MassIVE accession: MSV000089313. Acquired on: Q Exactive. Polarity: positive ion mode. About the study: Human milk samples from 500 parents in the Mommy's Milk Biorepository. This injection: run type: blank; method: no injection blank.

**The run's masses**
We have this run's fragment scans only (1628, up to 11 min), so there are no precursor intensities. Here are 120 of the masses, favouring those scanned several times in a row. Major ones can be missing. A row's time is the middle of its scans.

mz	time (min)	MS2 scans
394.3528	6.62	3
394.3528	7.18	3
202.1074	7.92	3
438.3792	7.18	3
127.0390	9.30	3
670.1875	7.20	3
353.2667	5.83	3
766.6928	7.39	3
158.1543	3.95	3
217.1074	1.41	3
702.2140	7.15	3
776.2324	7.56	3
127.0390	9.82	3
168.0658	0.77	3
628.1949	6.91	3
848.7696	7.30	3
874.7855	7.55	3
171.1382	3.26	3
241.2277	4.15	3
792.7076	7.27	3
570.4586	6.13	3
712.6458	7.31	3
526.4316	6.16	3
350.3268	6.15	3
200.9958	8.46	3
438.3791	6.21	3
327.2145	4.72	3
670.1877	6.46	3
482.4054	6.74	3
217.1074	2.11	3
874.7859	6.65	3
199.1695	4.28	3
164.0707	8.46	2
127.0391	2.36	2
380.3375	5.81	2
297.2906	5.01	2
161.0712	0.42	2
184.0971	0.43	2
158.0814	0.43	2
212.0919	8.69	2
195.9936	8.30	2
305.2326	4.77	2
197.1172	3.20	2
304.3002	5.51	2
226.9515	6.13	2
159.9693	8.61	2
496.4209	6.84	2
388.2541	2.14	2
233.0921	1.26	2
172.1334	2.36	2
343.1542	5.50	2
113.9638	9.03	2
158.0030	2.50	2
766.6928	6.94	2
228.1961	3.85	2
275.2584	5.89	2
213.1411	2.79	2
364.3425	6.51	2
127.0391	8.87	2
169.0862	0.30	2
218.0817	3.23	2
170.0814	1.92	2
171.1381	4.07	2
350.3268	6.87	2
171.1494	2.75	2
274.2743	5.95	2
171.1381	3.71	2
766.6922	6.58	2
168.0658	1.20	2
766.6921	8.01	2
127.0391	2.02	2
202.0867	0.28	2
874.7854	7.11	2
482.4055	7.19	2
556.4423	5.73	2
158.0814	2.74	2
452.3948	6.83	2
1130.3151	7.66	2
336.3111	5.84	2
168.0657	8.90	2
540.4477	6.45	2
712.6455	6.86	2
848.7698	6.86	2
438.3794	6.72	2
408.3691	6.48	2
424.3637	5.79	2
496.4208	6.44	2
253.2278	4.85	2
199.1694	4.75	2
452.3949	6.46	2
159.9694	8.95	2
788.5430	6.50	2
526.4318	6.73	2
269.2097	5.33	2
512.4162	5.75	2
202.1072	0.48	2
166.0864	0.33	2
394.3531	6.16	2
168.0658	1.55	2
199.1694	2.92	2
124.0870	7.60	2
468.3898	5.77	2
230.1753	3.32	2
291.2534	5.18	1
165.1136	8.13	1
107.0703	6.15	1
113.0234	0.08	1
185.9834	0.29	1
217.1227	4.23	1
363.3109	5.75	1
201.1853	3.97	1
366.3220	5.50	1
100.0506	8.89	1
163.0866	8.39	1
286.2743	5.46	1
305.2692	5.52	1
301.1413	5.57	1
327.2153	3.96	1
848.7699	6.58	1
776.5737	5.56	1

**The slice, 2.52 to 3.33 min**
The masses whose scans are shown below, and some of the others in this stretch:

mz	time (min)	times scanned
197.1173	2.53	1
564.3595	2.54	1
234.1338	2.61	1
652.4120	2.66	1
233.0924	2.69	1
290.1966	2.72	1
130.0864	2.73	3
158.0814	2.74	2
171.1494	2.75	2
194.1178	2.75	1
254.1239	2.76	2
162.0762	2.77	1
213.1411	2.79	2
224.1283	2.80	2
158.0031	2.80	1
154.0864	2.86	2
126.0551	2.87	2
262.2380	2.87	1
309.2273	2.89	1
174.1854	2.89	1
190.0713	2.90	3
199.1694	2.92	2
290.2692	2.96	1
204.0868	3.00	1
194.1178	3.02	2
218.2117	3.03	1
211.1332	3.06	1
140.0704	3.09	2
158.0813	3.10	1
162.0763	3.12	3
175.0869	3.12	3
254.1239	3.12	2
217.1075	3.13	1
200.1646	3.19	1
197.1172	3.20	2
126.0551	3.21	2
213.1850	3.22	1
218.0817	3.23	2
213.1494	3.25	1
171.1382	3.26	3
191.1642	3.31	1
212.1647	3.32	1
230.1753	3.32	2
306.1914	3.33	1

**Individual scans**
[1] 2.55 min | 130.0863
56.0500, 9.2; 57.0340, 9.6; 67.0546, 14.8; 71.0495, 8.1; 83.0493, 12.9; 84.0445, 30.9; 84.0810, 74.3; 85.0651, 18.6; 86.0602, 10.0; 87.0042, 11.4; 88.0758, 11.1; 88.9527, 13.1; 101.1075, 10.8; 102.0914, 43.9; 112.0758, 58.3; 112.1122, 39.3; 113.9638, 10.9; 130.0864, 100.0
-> Ion formula C6H12NO2+; adduct and structure open. (p = 1.00).
Assigned peaks: 130.0864 = C6H12NO2+ (precursor); 112.0758 = C6H10NO+ (loss of H2O); 102.0914 = C5H12NO+ (loss of CO); 88.0758 = C4H10NO+ (loss of C2H2O); 86.0602 = C4H8NO+ (loss of C2H4O); 85.0651 = C5H9O+ (loss of CH3NO); 84.0810 = C5H10N+ (loss of CH2O2); 84.0445 = C4H6NO+ (loss of C2H6O); 83.0493 = C5H7O+ (loss of CH5NO); 71.0495 = C4H7O+ (loss of C2H5NO); 67.0546 = C5H7+ (loss of CH5NO2); 57.0340 = C3H5O+ (loss of C3H7NO); 56.0500 = C3H6N+ (loss of C3H6O2)

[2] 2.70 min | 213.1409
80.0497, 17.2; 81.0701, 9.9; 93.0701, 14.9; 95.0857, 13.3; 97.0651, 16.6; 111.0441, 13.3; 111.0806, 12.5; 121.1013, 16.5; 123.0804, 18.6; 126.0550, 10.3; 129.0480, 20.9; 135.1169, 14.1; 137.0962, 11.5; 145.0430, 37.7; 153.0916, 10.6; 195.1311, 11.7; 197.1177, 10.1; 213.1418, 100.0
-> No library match. No formula scored well. Precursor loses H2O to 195.1311. Fragments with one fitting formula: 135.1169 C10H15+, 121.1013 C9H13+, 95.0857 C7H11+, 93.0701 C7H9+, 81.0701 C6H9+, 80.0497 C5H6N+.

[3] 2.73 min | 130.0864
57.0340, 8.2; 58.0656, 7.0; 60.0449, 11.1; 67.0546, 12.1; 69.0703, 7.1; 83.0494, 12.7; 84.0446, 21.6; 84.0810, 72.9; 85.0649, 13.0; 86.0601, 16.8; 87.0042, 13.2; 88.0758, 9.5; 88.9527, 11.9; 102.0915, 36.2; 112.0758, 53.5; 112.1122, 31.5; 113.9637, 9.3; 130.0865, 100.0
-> C6H12NO2+; most likely C6H11NO2 as [M+H]+. No structure assigned. (p = 0.84).
Assigned peaks: 130.0865 = C6H12NO2+ (precursor); 112.0758 = C6H10NO+ (loss of H2O); 102.0915 = C5H12NO+ (loss of CO); 88.0758 = C4H10NO+ (loss of C2H2O); 86.0601 = C4H8NO+ (loss of C2H4O); 85.0649 = C5H9O+ (loss of CH3NO); 84.0810 = C5H10N+ (loss of CH2O2); 84.0446 = C4H6NO+ (loss of C2H6O); 83.0494 = C5H7O+ (loss of CH5NO); 69.0703 = C5H9+ (loss of CH3NO2); 67.0546 = C5H7+ (loss of CH5NO2); 60.0449 = C2H6NO+ (loss of C4H6O); 58.0656 = C3H8N+ (loss of C3H4O2); 57.0340 = C3H5O+ (loss of C3H7NO)

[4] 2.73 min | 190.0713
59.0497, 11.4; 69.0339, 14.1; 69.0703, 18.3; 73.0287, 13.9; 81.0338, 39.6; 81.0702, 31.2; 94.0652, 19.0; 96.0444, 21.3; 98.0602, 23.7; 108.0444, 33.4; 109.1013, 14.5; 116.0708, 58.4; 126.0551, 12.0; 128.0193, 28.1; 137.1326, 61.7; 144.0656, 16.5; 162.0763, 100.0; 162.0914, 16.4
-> Ion formula C7H12NO5+; adduct and structure open. (p = 0.99).
Assigned peaks: 162.0763 = C6H12NO4+ (loss of CO); 144.0656 = C6H10NO3+ (loss of CH2O2); 126.0551 = C6H8NO2+ (loss of CH2O2 + H2O); 116.0708 = C5H10NO2+ (loss of C2H2O3); 108.0444 = C6H6NO+; 98.0602 = C5H8NO+ (loss of C2H4O4); 96.0444 = C5H6NO+ (loss of C2H6O4); 94.0652 = C6H8N+ (loss of CH4O5); 81.0702 = C6H9+ (loss of CH3NO5); 81.0338 = C5H5O+ (loss of C2H7NO4); 73.0287 = C3H5O2+ (loss of C4H7NO3); 69.0703 = C5H9+ (loss of C2H3NO5); 69.0339 = C4H5O+ (loss of C3H7NO4); 59.0497 = C3H7O+ (loss of C4H5NO4)

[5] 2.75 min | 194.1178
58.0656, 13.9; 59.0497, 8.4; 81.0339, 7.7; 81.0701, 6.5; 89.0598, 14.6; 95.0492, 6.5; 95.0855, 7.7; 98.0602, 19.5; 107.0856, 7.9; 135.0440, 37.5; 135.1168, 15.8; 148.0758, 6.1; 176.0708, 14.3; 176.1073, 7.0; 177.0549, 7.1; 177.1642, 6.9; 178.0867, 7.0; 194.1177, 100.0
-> Ion formula C11H16NO2+; adduct and structure open. (p = 0.99).
Assigned peaks: 194.1177 = C11H16NO2+ (precursor); 178.0867 = C10H12NO2+ (loss of CH4); 176.1073 = C11H14NO+ (loss of H2O); 148.0758 = C9H10NO+ (loss of C2H6O); 135.1168 = C10H15+ (loss of CHNO2); 135.0440 = C8H7O2+ (loss of C3H9N); 107.0856 = C8H11+ (loss of C3H5NO2); 98.0602 = C5H8NO+ (loss of C6H8O); 95.0855 = C7H11+ (loss of C4H5NO2); 95.0492 = C6H7O+ (loss of C5H9NO); 81.0701 = C6H9+ (loss of C5H7NO2); 81.0339 = C5H5O+ (loss of C6H11NO); 59.0497 = C3H7O+ (loss of C8H9NO); 58.0656 = C3H8N+ (loss of C8H8O2)

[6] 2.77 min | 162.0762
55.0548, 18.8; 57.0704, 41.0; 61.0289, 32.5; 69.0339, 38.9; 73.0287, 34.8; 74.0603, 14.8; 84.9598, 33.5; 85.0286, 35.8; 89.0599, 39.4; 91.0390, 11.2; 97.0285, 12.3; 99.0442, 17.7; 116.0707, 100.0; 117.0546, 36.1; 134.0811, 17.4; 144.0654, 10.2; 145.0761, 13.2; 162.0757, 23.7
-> Ion formula C6H12NO4+; adduct and structure open. (p = 1.00).
Assigned peaks: 162.0757 = C6H12NO4+ (precursor); 144.0654 = C6H10NO3+ (loss of H2O); 134.0811 = C5H12NO3+ (loss of CO); 117.0546 = C5H9O3+ (loss of CH3NO); 116.0707 = C5H10NO2+ (loss of CH2O2); 99.0442 = C5H7O2+ (loss of CH5NO2); 97.0285 = C5H5O2+; 91.0390 = C3H7O3+ (loss of C3H5NO); 89.0599 = C4H9O2+ (loss of C2H3NO2); 85.0286 = C4H5O2+ (loss of C2H7NO2); 74.0603 = C3H8NO+ (loss of C3H4O3); 73.0287 = C3H5O2+ (loss of C3H7NO2); 69.0339 = C4H5O+ (loss of C2H7NO3); 61.0289 = C2H5O2+ (loss of C4H7NO2); 57.0704 = C4H9+ (loss of C2H3NO4); 55.0548 = C4H7+ (loss of C2H5NO4)

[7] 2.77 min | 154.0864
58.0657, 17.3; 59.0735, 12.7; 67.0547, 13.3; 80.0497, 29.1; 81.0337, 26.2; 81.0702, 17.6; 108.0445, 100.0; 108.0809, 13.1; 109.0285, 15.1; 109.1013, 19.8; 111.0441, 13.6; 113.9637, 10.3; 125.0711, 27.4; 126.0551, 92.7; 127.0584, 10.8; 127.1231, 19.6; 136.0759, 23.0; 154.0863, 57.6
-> Ion formula C8H12NO2+; adduct and structure open. (p = 0.99).
Assigned peaks: 154.0863 = C8H12NO2+ (precursor); 136.0759 = C8H10NO+ (loss of H2O); 126.0551 = C6H8NO2+ (loss of C2H4); 111.0441 = C6H7O2+ (loss of C2H5N); 109.0285 = C6H5O2+ (loss of C2H7N); 108.0809 = C7H10N+ (loss of CH2O2); 108.0445 = C6H6NO+ (loss of C2H6O); 81.0702 = C6H9+ (loss of C2H3NO2); 81.0337 = C5H5O+ (loss of C3H7NO); 80.0497 = C5H6N+ (loss of C3H6O2); 67.0547 = C5H7+ (loss of C3H5NO2); 58.0657 = C3H8N+ (loss of C5H4O2)

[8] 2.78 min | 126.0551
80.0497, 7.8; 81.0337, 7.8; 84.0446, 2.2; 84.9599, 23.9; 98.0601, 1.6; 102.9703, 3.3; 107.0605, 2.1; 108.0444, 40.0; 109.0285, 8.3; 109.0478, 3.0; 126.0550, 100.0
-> C6H8NO2+; most likely C6H7NO2 as [M+H]+. No structure assigned. (p = 0.96). Likely class: Phenols.
Structure candidates for C6H7NO2 [M+H]+, most likely first: 4-aminobenzene-1,3-diol, Nc1ccc(O)cc1O: 0.06; 4-Aminocatechol, Nc1ccc(O)c(O)c1: 0.06; 3-aminobenzene-1,2-diol, Nc1cccc(O)c1O: 0.06; 2-aminobenzene-1,3-diol, Nc1c(O)cccc1O: 0.05; aminohydroquinone, Nc1cc(O)ccc1O: 0.04; not listed: 0.73
Assigned peaks: 126.0550 = C6H8NO2+ (precursor); 109.0285 = C6H5O2+ (loss of NH3); 108.0444 = C6H6NO+ (loss of H2O); 98.0601 = C5H8NO+ (loss of CO); 84.0446 = C4H6NO+ (loss of C2H2O); 81.0337 = C5H5O+ (loss of CH3NO); 80.0497 = C5H6N+ (loss of CH2O2)

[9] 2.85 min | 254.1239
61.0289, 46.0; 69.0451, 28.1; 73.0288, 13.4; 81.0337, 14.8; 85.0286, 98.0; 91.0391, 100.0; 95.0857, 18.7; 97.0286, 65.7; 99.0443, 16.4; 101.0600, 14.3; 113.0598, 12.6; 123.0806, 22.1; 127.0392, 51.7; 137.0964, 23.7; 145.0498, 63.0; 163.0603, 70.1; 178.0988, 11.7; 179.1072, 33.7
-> C9H20NO7+; most likely C9H16O7 as [M+NH4]+. No structure assigned. (p = 0.82).
Structure candidates for C9H16O7 [M+NH4]+, most likely first: 2-(hydroxymethyl)-6-(oxiran-2-ylmethoxy)oxane-3,4,5-triol, OCC1OC(OCC2CO2)C(O)C(O)C1O: 0.20; OCC1OC(OC2CC2O)C(O)C(O)C1O: 0.06; CC(=O)COC1OC(CO)C(O)C(O)C1O: 0.04; not listed: 0.70
Assigned peaks: 163.0603 = C6H11O5+ (loss of C3H9NO2); 145.0498 = C6H9O4+; 127.0392 = C6H7O3+; 123.0806 = C8H11O+; 113.0598 = C6H9O2+; 101.0600 = C5H9O2+ (loss of C4H11NO5); 99.0443 = C5H7O2+; 97.0286 = C5H5O2+; 95.0857 = C7H11+; 91.0391 = C3H7O3+ (loss of C6H13NO4); 85.0286 = C4H5O2+; 81.0337 = C5H5O+; 73.0288 = C3H5O2+ (loss of C6H15NO5); 61.0289 = C2H5O2+ (loss of C7H15NO5)

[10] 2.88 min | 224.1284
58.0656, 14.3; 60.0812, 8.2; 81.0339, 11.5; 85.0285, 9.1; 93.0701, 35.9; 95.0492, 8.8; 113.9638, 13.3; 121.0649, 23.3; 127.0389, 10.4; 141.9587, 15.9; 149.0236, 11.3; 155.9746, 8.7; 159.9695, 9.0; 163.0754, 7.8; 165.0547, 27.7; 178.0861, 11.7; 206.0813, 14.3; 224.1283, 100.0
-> Ion formula C12H18NO3+; adduct and structure open. (p = 0.99).
Assigned peaks: 224.1283 = C12H18NO3+ (precursor); 178.0861 = C10H12NO2+ (loss of C2H6O); 165.0547 = C9H9O3+ (loss of C3H9N); 163.0754 = C10H11O2+ (loss of C2H7NO); 127.0389 = C6H7O3+ (loss of C6H11N); 121.0649 = C8H9O+ (loss of C4H9NO2); 95.0492 = C6H7O+ (loss of C6H11NO2); 93.0701 = C7H9+ (loss of C5H9NO3); 85.0285 = C4H5O2+ (loss of C8H13NO); 81.0339 = C5H5O+ (loss of C7H13NO2); 60.0812 = C3H10N+ (loss of C9H8O3); 58.0656 = C3H8N+ (loss of C9H10O3)

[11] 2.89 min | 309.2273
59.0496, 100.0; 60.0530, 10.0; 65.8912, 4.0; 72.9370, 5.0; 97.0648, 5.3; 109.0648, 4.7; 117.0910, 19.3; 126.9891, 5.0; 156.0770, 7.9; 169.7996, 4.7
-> C15H33O6+; most likely C15H32O6 as [M+H]+. No structure assigned. (p = 0.95). Likely class: Organooxygen compounds.
Structure candidates for C15H32O6 [M+H]+, most likely first: PPG (5), CC(O)COC(C)COC(C)COC(C)COC(C)CO: 0.28; CC(O)COCC(C)OC(C)COCC(C)OC(C)CO: 0.08; CC(O)COC(C)COCC(C)OCC(C)OCC(C)O: 0.04; OCCCOCCCOCCCOCCCOCCCO: 0.03; not listed: 0.57
Assigned peaks: 117.0910 = C6H13O2+ (loss of C9H20O4); 109.0648 = C7H9O+; 97.0648 = C6H9O+; 59.0496 = C3H7O+

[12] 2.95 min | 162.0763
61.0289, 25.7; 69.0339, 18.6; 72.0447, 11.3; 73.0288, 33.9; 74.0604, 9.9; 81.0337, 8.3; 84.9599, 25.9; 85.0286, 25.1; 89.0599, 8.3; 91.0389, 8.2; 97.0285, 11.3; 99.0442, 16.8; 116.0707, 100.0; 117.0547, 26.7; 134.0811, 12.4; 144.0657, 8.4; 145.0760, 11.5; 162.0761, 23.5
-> Ion formula C6H12NO4+; adduct and structure open. (p = 1.00).
Assigned peaks: 162.0761 = C6H12NO4+ (precursor); 144.0657 = C6H10NO3+ (loss of H2O); 134.0811 = C5H12NO3+ (loss of CO); 117.0547 = C5H9O3+ (loss of CH3NO); 116.0707 = C5H10NO2+ (loss of CH2O2); 99.0442 = C5H7O2+ (loss of CH5NO2); 97.0285 = C5H5O2+; 91.0389 = C3H7O3+ (loss of C3H5NO); 89.0599 = C4H9O2+ (loss of C2H3NO2); 85.0286 = C4H5O2+ (loss of C2H7NO2); 81.0337 = C5H5O+; 74.0604 = C3H8NO+ (loss of C3H4O3); 73.0288 = C3H5O2+ (loss of C3H7NO2); 72.0447 = C3H6NO+ (loss of C3H6O3); 69.0339 = C4H5O+ (loss of C2H7NO3); 61.0289 = C2H5O2+ (loss of C4H7NO2)

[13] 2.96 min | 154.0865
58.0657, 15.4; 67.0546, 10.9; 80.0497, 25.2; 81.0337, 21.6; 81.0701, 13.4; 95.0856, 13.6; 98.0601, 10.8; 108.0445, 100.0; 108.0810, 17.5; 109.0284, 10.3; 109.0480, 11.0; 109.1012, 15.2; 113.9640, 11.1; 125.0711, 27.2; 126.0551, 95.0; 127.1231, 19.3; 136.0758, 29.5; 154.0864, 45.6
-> Ion formula C8H12NO2+; adduct and structure open. (p = 0.99).
Assigned peaks: 154.0864 = C8H12NO2+ (precursor); 136.0758 = C8H10NO+ (loss of H2O); 126.0551 = C6H8NO2+ (loss of C2H4); 109.0284 = C6H5O2+ (loss of C2H7N); 108.0810 = C7H10N+ (loss of CH2O2); 108.0445 = C6H6NO+ (loss of C2H6O); 98.0601 = C5H8NO+ (loss of C3H4O); 95.0856 = C7H11+ (loss of CHNO2); 81.0701 = C6H9+ (loss of C2H3NO2); 81.0337 = C5H5O+ (loss of C3H7NO); 80.0497 = C5H6N+ (loss of C3H6O2); 67.0546 = C5H7+ (loss of C3H5NO2); 58.0657 = C3H8N+ (loss of C5H4O2)

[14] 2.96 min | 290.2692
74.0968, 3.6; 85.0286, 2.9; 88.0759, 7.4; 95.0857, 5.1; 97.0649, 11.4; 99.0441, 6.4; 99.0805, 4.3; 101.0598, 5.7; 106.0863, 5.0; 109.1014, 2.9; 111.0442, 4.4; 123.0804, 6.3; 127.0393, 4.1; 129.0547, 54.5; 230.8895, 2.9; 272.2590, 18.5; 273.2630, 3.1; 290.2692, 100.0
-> Best ion formula, uncertain: C16H36NO3+. (p = 0.85).
Assigned peaks: 290.2692 = C16H36NO3+ (precursor); 272.2590 = C16H34NO2+ (loss of H2O); 123.0804 = C8H11O+; 109.1014 = C8H13+; 106.0863 = C4H12NO2+ (loss of C12H24O); 101.0598 = C5H9O2+; 99.0805 = C6H11O+; 99.0441 = C5H7O2+; 97.0649 = C6H9O+; 95.0857 = C7H11+; 88.0759 = C4H10NO+; 85.0286 = C4H5O2+; 74.0968 = C4H12N+

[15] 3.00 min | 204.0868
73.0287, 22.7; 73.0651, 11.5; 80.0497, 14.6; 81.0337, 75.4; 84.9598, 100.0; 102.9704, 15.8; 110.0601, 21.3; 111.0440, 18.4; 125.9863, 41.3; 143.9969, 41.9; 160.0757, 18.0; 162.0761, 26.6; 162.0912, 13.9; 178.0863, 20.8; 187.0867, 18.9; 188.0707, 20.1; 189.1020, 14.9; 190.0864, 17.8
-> Best ion formula, uncertain: C8H14NO5+. Much of the strong signal is not assigned to this ion.

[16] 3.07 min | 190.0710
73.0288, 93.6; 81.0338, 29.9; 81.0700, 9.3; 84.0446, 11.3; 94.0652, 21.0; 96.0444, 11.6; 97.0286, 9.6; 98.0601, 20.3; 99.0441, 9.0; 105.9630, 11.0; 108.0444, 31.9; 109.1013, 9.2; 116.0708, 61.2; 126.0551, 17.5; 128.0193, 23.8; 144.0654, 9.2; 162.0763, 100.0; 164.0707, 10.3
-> C7H12NO5+; most likely C7H11NO5 as [M+H]+. No structure assigned. (p = 0.70).
Assigned peaks: 162.0763 = C6H12NO4+ (loss of CO); 144.0654 = C6H10NO3+ (loss of CH2O2); 126.0551 = C6H8NO2+ (loss of CH2O2 + H2O); 116.0708 = C5H10NO2+ (loss of C2H2O3); 108.0444 = C6H6NO+; 99.0441 = C5H7O2+ (loss of C2H5NO3); 98.0601 = C5H8NO+ (loss of C2H4O4); 97.0286 = C5H5O2+ (loss of C2H7NO3); 96.0444 = C5H6NO+ (loss of C2H6O4); 94.0652 = C6H8N+ (loss of CH4O5); 84.0446 = C4H6NO+ (loss of C3H6O4); 81.0700 = C6H9+ (loss of CH3NO5); 81.0338 = C5H5O+ (loss of C2H7NO4); 73.0288 = C3H5O2+ (loss of C4H7NO3)

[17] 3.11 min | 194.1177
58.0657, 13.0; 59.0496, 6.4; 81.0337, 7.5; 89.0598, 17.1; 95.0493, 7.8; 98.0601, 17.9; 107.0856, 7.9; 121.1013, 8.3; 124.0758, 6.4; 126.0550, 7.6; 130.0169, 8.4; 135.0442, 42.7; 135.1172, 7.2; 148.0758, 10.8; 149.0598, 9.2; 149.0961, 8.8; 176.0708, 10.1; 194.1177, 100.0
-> Ion formula C11H16NO2+; adduct and structure open. (p = 0.99).
Assigned peaks: 194.1177 = C11H16NO2+ (precursor); 149.0961 = C10H13O+ (loss of CH3NO); 149.0598 = C9H9O2+ (loss of C2H7N); 148.0758 = C9H10NO+ (loss of C2H6O); 135.1172 = C10H15+ (loss of CHNO2); 135.0442 = C8H7O2+ (loss of C3H9N); 126.0550 = C6H8NO2+ (loss of C5H8); 124.0758 = C7H10NO+ (loss of C4H6O); 121.1013 = C9H13+ (loss of C2H3NO2); 107.0856 = C8H11+ (loss of C3H5NO2); 98.0601 = C5H8NO+ (loss of C6H8O); 95.0493 = C6H7O+ (loss of C5H9NO); 81.0337 = C5H5O+ (loss of C6H11NO); 59.0496 = C3H7O+ (loss of C8H9NO); 58.0657 = C3H8N+ (loss of C8H8O2)

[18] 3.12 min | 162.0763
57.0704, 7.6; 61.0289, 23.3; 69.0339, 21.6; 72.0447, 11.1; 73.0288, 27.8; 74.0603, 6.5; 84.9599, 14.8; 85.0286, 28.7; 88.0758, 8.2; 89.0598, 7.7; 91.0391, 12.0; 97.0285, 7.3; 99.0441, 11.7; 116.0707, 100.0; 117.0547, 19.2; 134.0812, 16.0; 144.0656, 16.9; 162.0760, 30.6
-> Ion formula C6H12NO4+; adduct and structure open. (p = 1.00).
Assigned peaks: 162.0760 = C6H12NO4+ (precursor); 144.0656 = C6H10NO3+ (loss of H2O); 134.0812 = C5H12NO3+ (loss of CO); 117.0547 = C5H9O3+ (loss of CH3NO); 116.0707 = C5H10NO2+ (loss of CH2O2); 99.0441 = C5H7O2+ (loss of CH5NO2); 97.0285 = C5H5O2+; 91.0391 = C3H7O3+ (loss of C3H5NO); 89.0598 = C4H9O2+ (loss of C2H3NO2); 88.0758 = C4H10NO+ (loss of C2H2O3); 85.0286 = C4H5O2+ (loss of C2H7NO2); 74.0603 = C3H8NO+ (loss of C3H4O3); 73.0288 = C3H5O2+ (loss of C3H7NO2); 72.0447 = C3H6NO+ (loss of C3H6O3); 69.0339 = C4H5O+ (loss of C2H7NO3); 61.0289 = C2H5O2+ (loss of C4H7NO2); 57.0704 = C4H9+ (loss of C2H3NO4)

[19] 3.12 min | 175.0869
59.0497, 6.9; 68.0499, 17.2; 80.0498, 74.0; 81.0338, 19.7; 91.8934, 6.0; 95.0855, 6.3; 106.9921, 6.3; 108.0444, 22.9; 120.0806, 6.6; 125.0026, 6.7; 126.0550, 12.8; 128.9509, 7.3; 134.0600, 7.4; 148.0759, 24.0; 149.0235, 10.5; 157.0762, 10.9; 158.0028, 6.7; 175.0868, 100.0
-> Ion formula C10H11N2O+; adduct and structure open. (p = 0.99).
Assigned peaks: 175.0868 = C10H11N2O+ (precursor); 157.0762 = C10H9N2+ (loss of H2O); 148.0759 = C9H10NO+ (loss of HCN); 134.0600 = C8H8NO+ (loss of C2H3N); 120.0806 = C8H10N+ (loss of C2HNO); 108.0444 = C6H6NO+ (loss of C4H5N); 81.0338 = C5H5O+ (loss of C5H6N2); 80.0498 = C5H6N+ (loss of C5H5NO); 68.0499 = C4H6N+ (loss of C6H5NO); 59.0497 = C3H7O+ (loss of C7H4N2)

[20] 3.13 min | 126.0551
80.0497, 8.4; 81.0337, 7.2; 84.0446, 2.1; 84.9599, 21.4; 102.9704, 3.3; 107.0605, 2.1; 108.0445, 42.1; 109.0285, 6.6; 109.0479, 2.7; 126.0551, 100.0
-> Ion formula C6H8NO2+; adduct and structure open. (p = 1.00). Likely class: Phenols.
Assigned peaks: 126.0551 = C6H8NO2+ (precursor); 109.0285 = C6H5O2+ (loss of NH3); 108.0445 = C6H6NO+ (loss of H2O); 84.0446 = C4H6NO+ (loss of C2H2O); 81.0337 = C5H5O+ (loss of CH3NO); 80.0497 = C5H6N+ (loss of CH2O2)

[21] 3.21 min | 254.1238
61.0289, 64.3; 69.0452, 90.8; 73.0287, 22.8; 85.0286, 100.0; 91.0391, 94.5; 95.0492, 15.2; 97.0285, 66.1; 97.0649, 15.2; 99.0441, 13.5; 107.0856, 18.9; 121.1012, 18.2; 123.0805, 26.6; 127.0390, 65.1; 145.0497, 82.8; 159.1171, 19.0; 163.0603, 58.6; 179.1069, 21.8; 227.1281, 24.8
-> C9H20NO7+; most likely C9H16O7 as [M+NH4]+. No structure assigned. (p = 0.82).
Structure candidates for C9H16O7 [M+NH4]+, most likely first: 2-(hydroxymethyl)-6-(oxiran-2-ylmethoxy)oxane-3,4,5-triol, OCC1OC(OCC2CO2)C(O)C(O)C1O: 0.20; OCC1OC(OC2CC2O)C(O)C(O)C1O: 0.06; CC(=O)COC1OC(CO)C(O)C(O)C1O: 0.04; not listed: 0.70
Assigned peaks: 163.0603 = C6H11O5+ (loss of C3H9NO2); 145.0497 = C6H9O4+; 127.0390 = C6H7O3+; 123.0805 = C8H11O+; 107.0856 = C8H11+; 99.0441 = C5H7O2+; 97.0649 = C6H9O+; 97.0285 = C5H5O2+; 95.0492 = C6H7O+; 91.0391 = C3H7O3+ (loss of C6H13NO4); 85.0286 = C4H5O2+; 73.0287 = C3H5O2+ (loss of C6H15NO5); 61.0289 = C2H5O2+ (loss of C7H15NO5)

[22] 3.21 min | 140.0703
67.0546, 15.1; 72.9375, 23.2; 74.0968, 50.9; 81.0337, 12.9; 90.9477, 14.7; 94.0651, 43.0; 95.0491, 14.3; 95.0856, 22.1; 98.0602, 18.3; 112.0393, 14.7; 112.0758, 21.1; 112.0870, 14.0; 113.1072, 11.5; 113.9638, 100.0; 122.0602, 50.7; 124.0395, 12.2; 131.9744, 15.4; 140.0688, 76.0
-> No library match. No formula scored well. Precursor loses H2O to 122.0602, CO to 112.0758, C2H2O to 98.0602, CH2O2 to 94.0651. Fragments with one fitting formula: 124.0395 C6H6NO2+, 122.0602 C7H8NO+, 112.0758 C6H10NO+, 112.0393 C5H6NO2+, 98.0602 C5H8NO+, 95.0491 C6H7O+, 94.0651 C6H8N+, 81.0337 C5H5O+, 74.0968 C4H12N+, 67.0546 C5H7+.

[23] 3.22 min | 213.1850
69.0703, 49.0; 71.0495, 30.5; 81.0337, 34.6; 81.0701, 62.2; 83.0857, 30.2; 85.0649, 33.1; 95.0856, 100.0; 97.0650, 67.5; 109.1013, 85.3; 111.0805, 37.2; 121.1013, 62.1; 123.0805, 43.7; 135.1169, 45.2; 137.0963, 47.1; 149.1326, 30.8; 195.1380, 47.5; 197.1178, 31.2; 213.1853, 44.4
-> C13H25O2+; most likely C13H24O2 as [M+H]+. No structure assigned. (p = 0.92).
Assigned peaks: 213.1853 = C13H25O2+ (precursor); 149.1326 = C11H17+; 135.1169 = C10H15+; 111.0805 = C7H11O+ (loss of C6H14O); 109.1013 = C8H13+ (loss of C5H12O2); 97.0650 = C6H9O+ (loss of C7H16O); 95.0856 = C7H11+ (loss of C6H14O2); 85.0649 = C5H9O+ (loss of C8H16O); 83.0857 = C6H11+ (loss of C7H14O2); 81.0701 = C6H9+ (loss of C7H16O2); 81.0337 = C5H5O+; 71.0495 = C4H7O+ (loss of C9H18O); 69.0703 = C5H9+ (loss of C8H16O2)

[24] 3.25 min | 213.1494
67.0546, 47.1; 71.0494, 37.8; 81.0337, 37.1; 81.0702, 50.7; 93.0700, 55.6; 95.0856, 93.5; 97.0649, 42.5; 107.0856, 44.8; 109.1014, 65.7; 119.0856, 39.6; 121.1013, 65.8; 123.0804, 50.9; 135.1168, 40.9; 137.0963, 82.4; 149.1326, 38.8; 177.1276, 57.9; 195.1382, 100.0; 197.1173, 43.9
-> Ion formula C12H21O3+; adduct and structure open. (p = 1.00).
Assigned peaks: 197.1173 = C11H17O3+ (loss of CH4); 195.1382 = C12H19O2+ (loss of H2O); 177.1276 = C12H17O+ (loss of 2 H2O); 149.1326 = C11H17+ (loss of CH2O2 + H2O); 137.0963 = C9H13O+ (loss of C3H8O2); 135.1168 = C10H15+ (loss of C2H6O3); 123.0804 = C8H11O+ (loss of C4H10O2); 121.1013 = C9H13+ (loss of C3H8O3); 119.0856 = C9H11+; 109.1014 = C8H13+ (loss of C4H8O3); 107.0856 = C8H11+ (loss of C4H10O3); 97.0649 = C6H9O+ (loss of C6H12O2); 95.0856 = C7H11+ (loss of C5H10O3); 93.0700 = C7H9+ (loss of C5H12O3); 81.0702 = C6H9+ (loss of C6H12O3); 81.0337 = C5H5O+ (loss of C7H16O2); 71.0494 = C4H7O+ (loss of C8H14O2); 67.0546 = C5H7+ (loss of C7H14O3)

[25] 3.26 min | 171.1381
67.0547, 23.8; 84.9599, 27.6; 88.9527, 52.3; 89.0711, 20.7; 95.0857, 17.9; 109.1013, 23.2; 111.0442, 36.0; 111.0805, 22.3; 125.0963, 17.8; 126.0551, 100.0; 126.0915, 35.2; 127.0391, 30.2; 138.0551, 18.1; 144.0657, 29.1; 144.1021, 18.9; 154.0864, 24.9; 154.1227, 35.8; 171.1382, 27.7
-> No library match. No formula scored well. Precursor loses C2H6O to 125.0963. Fragments with one fitting formula: 126.0915 C7H12NO+, 125.0963 C8H13O+, 111.0805 C7H11O+, 109.1013 C8H13+, 95.0857 C7H11+, 67.0547 C5H7+.

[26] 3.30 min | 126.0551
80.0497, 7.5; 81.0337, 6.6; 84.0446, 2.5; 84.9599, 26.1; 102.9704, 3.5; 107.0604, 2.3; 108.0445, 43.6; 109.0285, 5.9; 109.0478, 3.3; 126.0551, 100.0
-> C6H8NO2+; most likely C6H7NO2 as [M+H]+. No structure assigned. (p = 0.96). Likely class: Phenols.
Structure candidates for C6H7NO2 [M+H]+, most likely first: 4-aminobenzene-1,3-diol, Nc1ccc(O)cc1O: 0.06; 4-Aminocatechol, Nc1ccc(O)c(O)c1: 0.06; 3-aminobenzene-1,2-diol, Nc1cccc(O)c1O: 0.06; 2-aminobenzene-1,3-diol, Nc1c(O)cccc1O: 0.05; aminohydroquinone, Nc1cc(O)ccc1O: 0.04; not listed: 0.73
Assigned peaks: 126.0551 = C6H8NO2+ (precursor); 109.0285 = C6H5O2+ (loss of NH3); 108.0445 = C6H6NO+ (loss of H2O); 84.0446 = C4H6NO+ (loss of C2H2O); 81.0337 = C5H5O+ (loss of CH3NO); 80.0497 = C5H6N+ (loss of CH2O2)

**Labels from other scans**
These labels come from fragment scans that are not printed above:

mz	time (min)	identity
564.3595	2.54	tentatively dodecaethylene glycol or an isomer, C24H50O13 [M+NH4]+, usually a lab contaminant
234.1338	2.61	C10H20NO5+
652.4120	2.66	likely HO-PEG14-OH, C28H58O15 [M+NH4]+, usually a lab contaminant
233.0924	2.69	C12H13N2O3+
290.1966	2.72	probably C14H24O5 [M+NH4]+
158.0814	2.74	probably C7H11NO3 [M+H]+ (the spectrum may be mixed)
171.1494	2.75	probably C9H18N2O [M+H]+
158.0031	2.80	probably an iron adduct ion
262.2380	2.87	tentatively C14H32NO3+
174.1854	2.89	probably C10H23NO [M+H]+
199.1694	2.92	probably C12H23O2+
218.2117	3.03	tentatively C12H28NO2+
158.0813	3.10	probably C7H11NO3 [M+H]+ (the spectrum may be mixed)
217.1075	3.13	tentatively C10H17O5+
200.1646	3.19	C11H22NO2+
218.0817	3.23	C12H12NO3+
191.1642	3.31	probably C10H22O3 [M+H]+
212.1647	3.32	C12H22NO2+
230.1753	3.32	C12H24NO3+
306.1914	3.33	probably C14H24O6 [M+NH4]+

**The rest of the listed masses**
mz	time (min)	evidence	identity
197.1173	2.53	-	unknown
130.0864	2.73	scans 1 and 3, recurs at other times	probably C6H11NO2 [M+H]+ (perhaps background, or a peak's tail)
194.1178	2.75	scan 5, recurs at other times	C11H16NO2+ (perhaps background, or a peak's tail)
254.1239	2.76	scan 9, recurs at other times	probably C9H16O7 [M+NH4]+ (perhaps background, or a peak's tail)
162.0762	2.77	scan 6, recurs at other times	C6H12NO4+ (perhaps background, or a peak's tail)
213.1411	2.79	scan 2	unknown
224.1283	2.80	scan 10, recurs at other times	C12H18NO3+ (perhaps background, or a peak's tail)
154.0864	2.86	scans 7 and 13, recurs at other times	C8H12NO2+ (perhaps background, or a peak's tail)
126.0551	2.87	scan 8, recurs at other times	probably C6H7NO2 [M+H]+ (perhaps background, or a peak's tail)
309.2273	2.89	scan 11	probably C15H32O6 [M+H]+
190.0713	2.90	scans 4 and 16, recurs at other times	probably C7H11NO5 [M+H]+ (perhaps background, or a peak's tail)
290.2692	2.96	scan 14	tentatively C16H36NO3+
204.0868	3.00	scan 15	tentatively C8H14NO5+ (the spectrum may be mixed)
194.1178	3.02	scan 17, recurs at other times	C11H16NO2+ (perhaps background, or a peak's tail)
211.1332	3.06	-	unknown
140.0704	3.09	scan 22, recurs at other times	unknown (perhaps background, or a peak's tail)
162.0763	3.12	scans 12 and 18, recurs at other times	C6H12NO4+ (perhaps background, or a peak's tail)
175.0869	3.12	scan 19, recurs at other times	C10H11N2O+ (perhaps background, or a peak's tail)
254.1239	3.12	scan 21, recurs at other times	probably C9H16O7 [M+NH4]+ (perhaps background, or a peak's tail)
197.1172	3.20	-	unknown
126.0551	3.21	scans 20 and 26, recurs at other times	probably C6H7NO2 [M+H]+ (perhaps background, or a peak's tail)
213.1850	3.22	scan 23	probably C13H24O2 [M+H]+
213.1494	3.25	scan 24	C12H21O3+
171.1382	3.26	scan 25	unknown